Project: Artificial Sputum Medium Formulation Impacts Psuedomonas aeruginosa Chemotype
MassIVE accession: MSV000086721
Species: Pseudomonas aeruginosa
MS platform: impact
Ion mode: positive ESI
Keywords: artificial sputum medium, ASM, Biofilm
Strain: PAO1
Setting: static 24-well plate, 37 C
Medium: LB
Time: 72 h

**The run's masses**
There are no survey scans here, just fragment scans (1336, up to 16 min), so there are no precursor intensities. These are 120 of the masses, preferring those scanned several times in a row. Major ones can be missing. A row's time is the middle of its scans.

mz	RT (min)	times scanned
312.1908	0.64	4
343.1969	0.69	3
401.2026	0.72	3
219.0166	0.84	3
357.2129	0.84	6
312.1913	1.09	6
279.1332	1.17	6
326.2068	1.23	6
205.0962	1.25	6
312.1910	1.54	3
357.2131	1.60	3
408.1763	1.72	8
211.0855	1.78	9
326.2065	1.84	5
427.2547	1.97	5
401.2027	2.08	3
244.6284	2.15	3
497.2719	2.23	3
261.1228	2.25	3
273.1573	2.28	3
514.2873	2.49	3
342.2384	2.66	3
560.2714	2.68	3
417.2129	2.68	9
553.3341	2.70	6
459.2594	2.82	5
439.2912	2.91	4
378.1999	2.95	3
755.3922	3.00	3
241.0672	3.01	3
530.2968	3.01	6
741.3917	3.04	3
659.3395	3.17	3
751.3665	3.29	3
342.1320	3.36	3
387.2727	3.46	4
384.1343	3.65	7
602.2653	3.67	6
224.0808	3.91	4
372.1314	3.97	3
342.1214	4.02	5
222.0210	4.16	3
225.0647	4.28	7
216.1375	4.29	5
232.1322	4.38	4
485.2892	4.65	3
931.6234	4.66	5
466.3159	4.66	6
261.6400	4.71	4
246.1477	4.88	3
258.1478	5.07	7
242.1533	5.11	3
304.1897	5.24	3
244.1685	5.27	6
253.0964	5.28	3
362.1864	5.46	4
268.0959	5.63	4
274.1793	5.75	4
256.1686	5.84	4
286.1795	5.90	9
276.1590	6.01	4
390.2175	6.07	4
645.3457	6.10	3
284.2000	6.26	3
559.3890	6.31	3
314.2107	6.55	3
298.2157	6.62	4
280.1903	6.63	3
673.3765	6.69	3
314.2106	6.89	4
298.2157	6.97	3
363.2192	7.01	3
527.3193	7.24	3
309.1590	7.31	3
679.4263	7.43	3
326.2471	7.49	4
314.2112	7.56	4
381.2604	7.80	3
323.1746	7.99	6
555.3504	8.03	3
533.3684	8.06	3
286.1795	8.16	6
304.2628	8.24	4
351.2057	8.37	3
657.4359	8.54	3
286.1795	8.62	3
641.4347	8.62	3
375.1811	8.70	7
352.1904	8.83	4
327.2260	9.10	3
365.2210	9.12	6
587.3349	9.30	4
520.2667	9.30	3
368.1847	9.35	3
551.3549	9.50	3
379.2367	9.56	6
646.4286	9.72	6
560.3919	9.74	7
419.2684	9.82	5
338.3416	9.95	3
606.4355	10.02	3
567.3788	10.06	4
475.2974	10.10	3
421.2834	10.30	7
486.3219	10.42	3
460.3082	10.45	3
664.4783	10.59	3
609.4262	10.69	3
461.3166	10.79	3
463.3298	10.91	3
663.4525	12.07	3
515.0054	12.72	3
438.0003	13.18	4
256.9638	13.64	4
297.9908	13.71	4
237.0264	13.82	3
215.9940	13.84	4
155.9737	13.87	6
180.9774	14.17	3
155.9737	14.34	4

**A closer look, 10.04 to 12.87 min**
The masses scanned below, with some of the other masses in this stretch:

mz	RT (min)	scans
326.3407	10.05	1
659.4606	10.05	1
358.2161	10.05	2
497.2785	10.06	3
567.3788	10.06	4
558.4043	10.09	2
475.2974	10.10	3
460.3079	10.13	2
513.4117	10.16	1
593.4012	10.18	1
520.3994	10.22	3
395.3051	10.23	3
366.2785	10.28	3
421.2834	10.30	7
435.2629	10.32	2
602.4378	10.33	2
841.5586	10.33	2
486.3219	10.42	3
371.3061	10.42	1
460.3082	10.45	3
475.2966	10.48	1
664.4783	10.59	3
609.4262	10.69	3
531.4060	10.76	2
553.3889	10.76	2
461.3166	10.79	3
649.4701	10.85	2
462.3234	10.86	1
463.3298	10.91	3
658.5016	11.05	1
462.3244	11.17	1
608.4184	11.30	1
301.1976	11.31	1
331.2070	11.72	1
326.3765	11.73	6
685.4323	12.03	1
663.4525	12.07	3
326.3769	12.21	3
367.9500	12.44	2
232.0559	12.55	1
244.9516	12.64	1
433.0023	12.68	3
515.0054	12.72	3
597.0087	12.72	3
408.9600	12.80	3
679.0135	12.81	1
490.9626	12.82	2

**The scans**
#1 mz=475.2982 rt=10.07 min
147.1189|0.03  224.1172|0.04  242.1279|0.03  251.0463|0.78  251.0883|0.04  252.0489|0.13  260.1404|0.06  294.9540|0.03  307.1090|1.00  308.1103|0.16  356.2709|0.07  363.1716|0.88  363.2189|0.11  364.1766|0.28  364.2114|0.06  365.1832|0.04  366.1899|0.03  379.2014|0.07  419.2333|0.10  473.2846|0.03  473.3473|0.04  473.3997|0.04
C28H44O4P+; most likely C28H43O4P as [M+H]+. No structure assigned.
Peak formulas, by exact mass:
- 251.0463 C12H12O4P+
- 307.1090 C16H20O4P+
- 363.1716 C20H28O4P+
- 379.2014 C21H32O4P+
- 419.2333 C24H36O4P+

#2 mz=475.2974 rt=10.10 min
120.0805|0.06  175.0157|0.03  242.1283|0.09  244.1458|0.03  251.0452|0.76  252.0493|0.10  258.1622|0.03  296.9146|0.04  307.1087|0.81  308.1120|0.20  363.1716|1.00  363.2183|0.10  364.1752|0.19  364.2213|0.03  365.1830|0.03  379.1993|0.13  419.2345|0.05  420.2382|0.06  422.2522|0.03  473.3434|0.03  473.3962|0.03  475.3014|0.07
Tentatively bis(2,4-ditert-butylphenyl) hydrogen phosphate, CC(C)(C)c1ccc(OP(=O)(O)Oc2ccc(C(C)(C)C)cc2C(C)(C)C)c(C(C)(C)C)c1 (C28H43O4P, [M+H]+). Class: Organic phosphoric acids and derivatives.
Ranked candidates for C28H43O4P [M+H]+:
- 68% bis(2,4-ditert-butylphenyl) hydrogen phosphate, CC(C)(C)c1ccc(OP(=O)(O)Oc2ccc(C(C)(C)C)cc2C(C)(C)C)c(C(C)(C)C)c1
- 32% something else
Peak formulas, by exact mass:
- 251.0452 C12H12O4P+
- 307.1087 C16H20O4P+
- 363.1716 C20H28O4P+
- 419.2345 C24H36O4P+
- 475.3014 C28H44O4P+ (precursor)

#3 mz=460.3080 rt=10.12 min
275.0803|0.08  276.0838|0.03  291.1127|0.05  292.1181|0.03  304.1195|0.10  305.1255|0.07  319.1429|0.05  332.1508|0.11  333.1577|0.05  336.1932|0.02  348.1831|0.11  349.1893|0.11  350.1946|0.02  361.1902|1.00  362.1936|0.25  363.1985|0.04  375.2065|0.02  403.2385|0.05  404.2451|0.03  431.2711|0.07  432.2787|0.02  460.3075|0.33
Tentative formulas, best first: C24H46NO5S+, score 0.19.

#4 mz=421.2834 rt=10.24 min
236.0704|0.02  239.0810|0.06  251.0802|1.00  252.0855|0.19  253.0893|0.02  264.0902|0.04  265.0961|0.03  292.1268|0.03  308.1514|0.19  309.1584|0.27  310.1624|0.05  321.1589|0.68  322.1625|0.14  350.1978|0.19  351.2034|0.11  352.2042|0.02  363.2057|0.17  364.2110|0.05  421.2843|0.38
C27H37N2O2+; most likely C27H36N2O2 as [M+H]+. No structure assigned. Class: Anthracenes.
Ranked candidates for C27H36N2O2 [M+H]+:
- 10% 1-(2-ethylhexylamino)-4-(pentylamino)anthracene-9,10-dione, CCCCCNc1ccc(NCC(CC)CCCC)c2c1C(=O)c1ccccc1C2=O
- 9% CCCCCCCCNc1ccc(NCCCCC)c2c1C(=O)c1ccccc1C2=O (in silico)
- 9% CCCCC(CC)CNc1ccc(NCCC(C)C)c2c1C(=O)c1ccccc1C2=O
- 72% something else
Peak formulas, by exact mass:
- 239.0810 C14H11N2O2+
- 251.0802 C15H11N2O2+
- 308.1514 C19H20N2O2+•
- 309.1584 C19H21N2O2+
- 321.1589 C20H21N2O2+
- 350.1978 C22H26N2O2+•
- 351.2034 C22H27N2O2+
- 363.2057 C23H27N2O2+
- 421.2843 C27H37N2O2+ (precursor)

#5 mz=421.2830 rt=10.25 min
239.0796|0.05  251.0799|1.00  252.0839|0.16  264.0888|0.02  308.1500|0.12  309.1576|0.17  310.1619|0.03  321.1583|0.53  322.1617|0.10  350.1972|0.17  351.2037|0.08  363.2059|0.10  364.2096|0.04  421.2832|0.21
C27H37N2O2+; most likely C27H36N2O2 as [M+H]+. No structure assigned.
Ranked candidates for C27H36N2O2 [M+H]+:
- 10% 1-(2-ethylhexylamino)-4-(pentylamino)anthracene-9,10-dione, CCCCCNc1ccc(NCC(CC)CCCC)c2c1C(=O)c1ccccc1C2=O
- 9% CCCCCCCCNc1ccc(NCCCCC)c2c1C(=O)c1ccccc1C2=O (in silico)
- 9% CCCCC(CC)CNc1ccc(NCCC(C)C)c2c1C(=O)c1ccccc1C2=O
- 72% something else
Peak formulas, by exact mass:
- 239.0796 C14H11N2O2+
- 251.0799 C15H11N2O2+
- 308.1500 C19H20N2O2+•
- 309.1576 C19H21N2O2+
- 321.1583 C20H21N2O2+
- 350.1972 C22H26N2O2+•
- 351.2037 C22H27N2O2+
- 363.2059 C23H27N2O2+
- 421.2832 C27H37N2O2+ (precursor)

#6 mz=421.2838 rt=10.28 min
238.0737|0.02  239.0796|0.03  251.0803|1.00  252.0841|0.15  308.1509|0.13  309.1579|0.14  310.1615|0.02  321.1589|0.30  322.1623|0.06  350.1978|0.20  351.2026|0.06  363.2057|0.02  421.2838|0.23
C27H37N2O2+; most likely C27H36N2O2 as [M+H]+. No structure assigned. Class: Anthracenes.
Ranked candidates for C27H36N2O2 [M+H]+:
- 10% 1-(2-ethylhexylamino)-4-(pentylamino)anthracene-9,10-dione, CCCCCNc1ccc(NCC(CC)CCCC)c2c1C(=O)c1ccccc1C2=O
- 9% CCCCCCCCNc1ccc(NCCCCC)c2c1C(=O)c1ccccc1C2=O (in silico)
- 9% CCCCC(CC)CNc1ccc(NCCC(C)C)c2c1C(=O)c1ccccc1C2=O
- 72% something else
Peak formulas, by exact mass:
- 251.0803 C15H11N2O2+
- 308.1509 C19H20N2O2+•
- 309.1579 C19H21N2O2+
- 321.1589 C20H21N2O2+
- 350.1978 C22H26N2O2+•
- 421.2838 C27H37N2O2+ (precursor)

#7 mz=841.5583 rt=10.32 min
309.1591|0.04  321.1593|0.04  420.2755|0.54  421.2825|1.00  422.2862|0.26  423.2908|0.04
Appears at about the same time as scan 4, and the two masses fit one molecule, C27H36N2O2, as [M+H]+ there and [2M+H]+ here. The ion is then C54H73N4O4+.
Peak formulas, by exact mass:
- 321.1593 C20H21N2O2+
- 420.2755 C27H36N2O2+•

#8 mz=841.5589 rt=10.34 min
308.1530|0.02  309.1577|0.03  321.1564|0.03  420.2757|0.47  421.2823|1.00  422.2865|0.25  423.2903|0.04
Appears at about the same time as scan 4, and together they fit one molecule, C27H36N2O2, as [M+H]+ there and [2M+H]+ here. So this ion is probably C54H73N4O4+.
Peak formulas, by exact mass:
- 420.2757 C27H36N2O2+•

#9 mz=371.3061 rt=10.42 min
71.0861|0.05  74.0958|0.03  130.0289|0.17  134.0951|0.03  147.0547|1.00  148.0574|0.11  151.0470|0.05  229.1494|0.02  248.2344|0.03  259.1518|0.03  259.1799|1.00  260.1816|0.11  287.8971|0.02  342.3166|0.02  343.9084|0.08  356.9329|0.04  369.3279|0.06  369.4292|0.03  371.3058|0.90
Tentative formulas, best first: C24H39N2O+, score 0.28.

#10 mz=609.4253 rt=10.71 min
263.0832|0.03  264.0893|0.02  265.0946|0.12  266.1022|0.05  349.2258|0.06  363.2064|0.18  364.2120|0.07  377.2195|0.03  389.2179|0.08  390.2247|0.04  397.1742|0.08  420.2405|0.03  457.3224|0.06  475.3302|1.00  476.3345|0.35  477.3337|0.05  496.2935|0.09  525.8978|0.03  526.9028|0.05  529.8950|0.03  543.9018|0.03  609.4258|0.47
C37H57N2O5+; most likely C37H56N2O5 as [M+H]+. No structure assigned. Class: Anthracenes.
Peak formulas, by exact mass:
- 265.0946 C16H13N2O2+
- 266.1022 C13H16NO5+
- 349.2258 C23H29N2O+
- 363.2064 C23H27N2O2+
- 397.1742 C22H25N2O5+
- 475.3302 C31H43N2O2+
- 609.4258 C37H57N2O5+ (precursor)

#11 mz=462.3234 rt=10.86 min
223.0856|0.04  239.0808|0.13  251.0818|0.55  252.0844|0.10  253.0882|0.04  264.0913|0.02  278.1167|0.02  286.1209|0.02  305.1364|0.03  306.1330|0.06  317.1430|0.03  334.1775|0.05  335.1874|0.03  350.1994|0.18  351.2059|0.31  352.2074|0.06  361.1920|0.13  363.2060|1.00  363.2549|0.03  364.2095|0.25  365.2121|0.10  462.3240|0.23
Tentative formulas, best first: C24H48NO5S+, score 0.50.

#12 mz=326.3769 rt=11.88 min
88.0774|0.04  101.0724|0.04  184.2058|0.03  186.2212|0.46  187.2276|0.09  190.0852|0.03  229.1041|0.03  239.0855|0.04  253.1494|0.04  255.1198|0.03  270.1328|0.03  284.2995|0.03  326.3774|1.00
Composition C22H48N+; not identified further. Class: Organonitrogen compounds. This scan alone may not settle the call.
Peak formulas, by exact mass:
- 184.2058 C12H26N+
- 186.2212 C12H28N+
- 326.3774 C22H48N+ (precursor)

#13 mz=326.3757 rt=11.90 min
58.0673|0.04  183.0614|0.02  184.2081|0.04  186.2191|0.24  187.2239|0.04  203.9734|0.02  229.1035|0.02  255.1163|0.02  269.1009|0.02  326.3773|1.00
Composition C22H48N+; not identified further. This scan alone may not settle the call.

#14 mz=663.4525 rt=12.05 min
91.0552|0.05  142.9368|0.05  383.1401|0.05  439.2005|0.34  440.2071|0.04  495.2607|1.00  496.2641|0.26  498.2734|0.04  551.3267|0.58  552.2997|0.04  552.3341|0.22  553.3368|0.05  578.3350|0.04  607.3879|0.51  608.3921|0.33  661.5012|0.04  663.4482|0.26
[M+H]+ of C42H63O4P, probably Tris(2,4-di-tert-butylphenyl)phosphate, CC(C)(C)c1ccc(OP(=O)(Oc2ccc(C(C)(C)C)cc2C(C)(C)C)Oc2ccc(C(C)(C)C)cc2C(C)(C)C)c(C(C)(C)C)c1.
Ranked candidates for C42H63O4P [M+H]+:
- 83% Tris(2,4-di-tert-butylphenyl)phosphate, CC(C)(C)c1ccc(OP(=O)(Oc2ccc(C(C)(C)C)cc2C(C)(C)C)Oc2ccc(C(C)(C)C)cc2C(C)(C)C)c(C(C)(C)C)c1
- 17% something else
Peak formulas, by exact mass:
- 383.1401 C22H24O4P+
- 439.2005 C26H32O4P+
- 551.3267 C34H48O4P+
- 552.3341 C34H49O4P+•
- 607.3879 C38H56O4P+
- 663.4482 C42H64O4P+ (precursor)

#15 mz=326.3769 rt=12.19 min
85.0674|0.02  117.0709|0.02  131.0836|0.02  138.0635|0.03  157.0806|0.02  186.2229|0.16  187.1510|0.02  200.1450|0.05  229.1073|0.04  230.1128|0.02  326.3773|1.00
Composition C22H48N+; not identified further. This scan alone may not settle the call.

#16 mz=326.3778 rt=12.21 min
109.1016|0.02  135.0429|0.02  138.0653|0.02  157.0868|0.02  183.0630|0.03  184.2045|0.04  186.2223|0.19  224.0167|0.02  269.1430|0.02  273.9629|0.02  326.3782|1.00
[M]+ of C22H48N; a weak lead is Didecyl-dimethylammonium, CCCCCCCCCC[N+](C)(C)CCCCCCCCCC or something close to it. Class: Organonitrogen compounds.
Peak formulas, by exact mass:
- 184.2045 C12H26N+
- 186.2223 C12H28N+
- 326.3782 C22H48N+ (precursor)

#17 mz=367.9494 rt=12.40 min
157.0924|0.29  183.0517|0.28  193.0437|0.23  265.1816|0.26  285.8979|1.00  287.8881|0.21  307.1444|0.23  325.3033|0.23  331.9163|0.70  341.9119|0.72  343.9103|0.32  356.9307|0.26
Reads as inorganic or metal-containing ion. This scan alone may not settle the call.

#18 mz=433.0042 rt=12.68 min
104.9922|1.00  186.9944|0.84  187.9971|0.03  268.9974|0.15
Likely salt cluster ion: C10H15O10Na6+.

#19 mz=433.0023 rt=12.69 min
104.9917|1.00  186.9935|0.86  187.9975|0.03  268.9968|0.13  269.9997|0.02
Likely salt cluster ion: C10H15O10Na6+.

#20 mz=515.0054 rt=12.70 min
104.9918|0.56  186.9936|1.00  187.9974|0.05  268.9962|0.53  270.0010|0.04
Tentative formulas, best first: C18H15N2O12S2+, score 0.10.

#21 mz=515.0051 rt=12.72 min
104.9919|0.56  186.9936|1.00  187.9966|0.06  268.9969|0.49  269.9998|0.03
Tentative formulas, best first: C18H15N2O12S2+, score 0.21.

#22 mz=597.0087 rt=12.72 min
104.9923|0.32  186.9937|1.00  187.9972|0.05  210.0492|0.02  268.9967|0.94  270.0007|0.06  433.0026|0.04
Likely salt cluster ion: C14H21O14Na8+.

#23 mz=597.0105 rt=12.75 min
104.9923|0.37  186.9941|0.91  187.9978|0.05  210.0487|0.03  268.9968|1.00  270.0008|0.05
Likely salt cluster ion: C14H21O14Na8+.

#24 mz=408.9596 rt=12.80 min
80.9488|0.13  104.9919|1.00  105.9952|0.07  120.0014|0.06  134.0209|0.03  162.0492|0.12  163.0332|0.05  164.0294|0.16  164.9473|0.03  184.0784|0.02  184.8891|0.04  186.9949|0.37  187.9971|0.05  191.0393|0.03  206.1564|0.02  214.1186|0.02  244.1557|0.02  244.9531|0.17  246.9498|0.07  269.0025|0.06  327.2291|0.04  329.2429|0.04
Likely salt cluster ion: C8H12O8ClNa6+.

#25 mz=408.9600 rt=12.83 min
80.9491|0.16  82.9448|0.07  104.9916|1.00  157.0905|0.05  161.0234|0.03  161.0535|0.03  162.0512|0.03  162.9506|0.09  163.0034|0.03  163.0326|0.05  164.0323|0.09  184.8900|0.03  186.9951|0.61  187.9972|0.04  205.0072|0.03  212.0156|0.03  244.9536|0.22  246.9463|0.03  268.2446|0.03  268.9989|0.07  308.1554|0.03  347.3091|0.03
Likely salt cluster ion: C8H12O8ClNa6+.

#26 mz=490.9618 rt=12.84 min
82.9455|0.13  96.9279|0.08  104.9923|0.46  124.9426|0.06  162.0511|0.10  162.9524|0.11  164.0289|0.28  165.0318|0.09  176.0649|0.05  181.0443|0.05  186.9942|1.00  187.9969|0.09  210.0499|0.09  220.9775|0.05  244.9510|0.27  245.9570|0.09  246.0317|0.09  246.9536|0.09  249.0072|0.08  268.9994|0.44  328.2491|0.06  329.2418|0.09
Likely salt cluster ion: C10H15O10ClNa7+. This scan alone may not settle the call.

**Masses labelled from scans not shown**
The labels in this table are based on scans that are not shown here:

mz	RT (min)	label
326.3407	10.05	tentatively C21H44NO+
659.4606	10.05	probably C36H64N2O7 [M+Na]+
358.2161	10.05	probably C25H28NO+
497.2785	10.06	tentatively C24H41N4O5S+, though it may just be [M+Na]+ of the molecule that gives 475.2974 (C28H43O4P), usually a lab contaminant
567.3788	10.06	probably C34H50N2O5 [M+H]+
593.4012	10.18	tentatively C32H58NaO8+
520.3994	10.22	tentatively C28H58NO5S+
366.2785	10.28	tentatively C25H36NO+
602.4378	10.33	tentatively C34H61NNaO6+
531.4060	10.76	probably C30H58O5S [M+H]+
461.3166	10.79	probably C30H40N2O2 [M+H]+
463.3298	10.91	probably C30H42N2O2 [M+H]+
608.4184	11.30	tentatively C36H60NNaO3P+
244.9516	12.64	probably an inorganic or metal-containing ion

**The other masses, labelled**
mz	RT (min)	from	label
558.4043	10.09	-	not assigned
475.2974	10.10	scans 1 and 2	tentatively bis(2,4-ditert-butylphenyl) hydrogen phosphate, C28H43O4P [M+H]+, usually a lab contaminant
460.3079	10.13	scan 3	not assigned
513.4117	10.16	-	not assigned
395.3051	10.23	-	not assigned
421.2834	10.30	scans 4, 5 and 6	probably C27H36N2O2 [M+H]+
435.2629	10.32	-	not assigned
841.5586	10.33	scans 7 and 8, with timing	probably [2M+H]+ of the molecule that gives 421.2834 (C27H36N2O2)
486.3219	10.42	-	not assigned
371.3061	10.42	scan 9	not assigned
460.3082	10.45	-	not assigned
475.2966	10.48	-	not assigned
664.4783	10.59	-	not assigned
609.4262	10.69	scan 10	probably C37H56N2O5 [M+H]+
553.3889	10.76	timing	probably [M+Na]+ of the molecule that gives 531.4060 (C30H58O5S)
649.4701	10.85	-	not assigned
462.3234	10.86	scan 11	not assigned
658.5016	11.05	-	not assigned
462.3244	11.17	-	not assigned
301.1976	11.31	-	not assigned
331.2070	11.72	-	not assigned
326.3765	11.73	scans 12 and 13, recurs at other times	probably C22H48N+ (perhaps background, or a peak's tail)
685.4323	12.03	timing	probably [M+Na]+ of the molecule that gives 663.4525 (likely Tris(2,4-di-tert-butylphenyl)phosphate), usually a lab contaminant
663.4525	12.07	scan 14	likely Tris(2,4-di-tert-butylphenyl)phosphate, C42H63O4P [M+H]+, usually a lab contaminant
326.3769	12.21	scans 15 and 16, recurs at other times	tentatively Didecyl-dimethylammonium or an isomer, C22H48N [M]+, usually a lab contaminant (perhaps background, or a peak's tail)
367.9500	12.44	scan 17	probably an inorganic or metal-containing ion
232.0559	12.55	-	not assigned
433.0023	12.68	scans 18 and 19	probably a salt cluster ion
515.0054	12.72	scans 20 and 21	not assigned
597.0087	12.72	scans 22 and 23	probably a salt cluster ion
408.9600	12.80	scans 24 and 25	probably a salt cluster ion
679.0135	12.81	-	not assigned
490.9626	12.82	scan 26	probably a salt cluster ion

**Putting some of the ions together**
- At 10.30 min, 2 masses probably come from one molecule, C27H36N2O2: 421.2834 [M+H]+ and 841.5586 [2M+H]+.
- At 10.76 min, 2 masses probably come from one molecule, C30H58O5S: 531.4060 [M+H]+ and 553.3889 [M+Na]+.
- At 12.07 min, 2 masses probably come from one molecule, likely Tris(2,4-di-tert-butylphenyl)phosphate (C42H63O4P), usually a lab contaminant: 663.4525 [M+H]+ and 685.4323 [M+Na]+.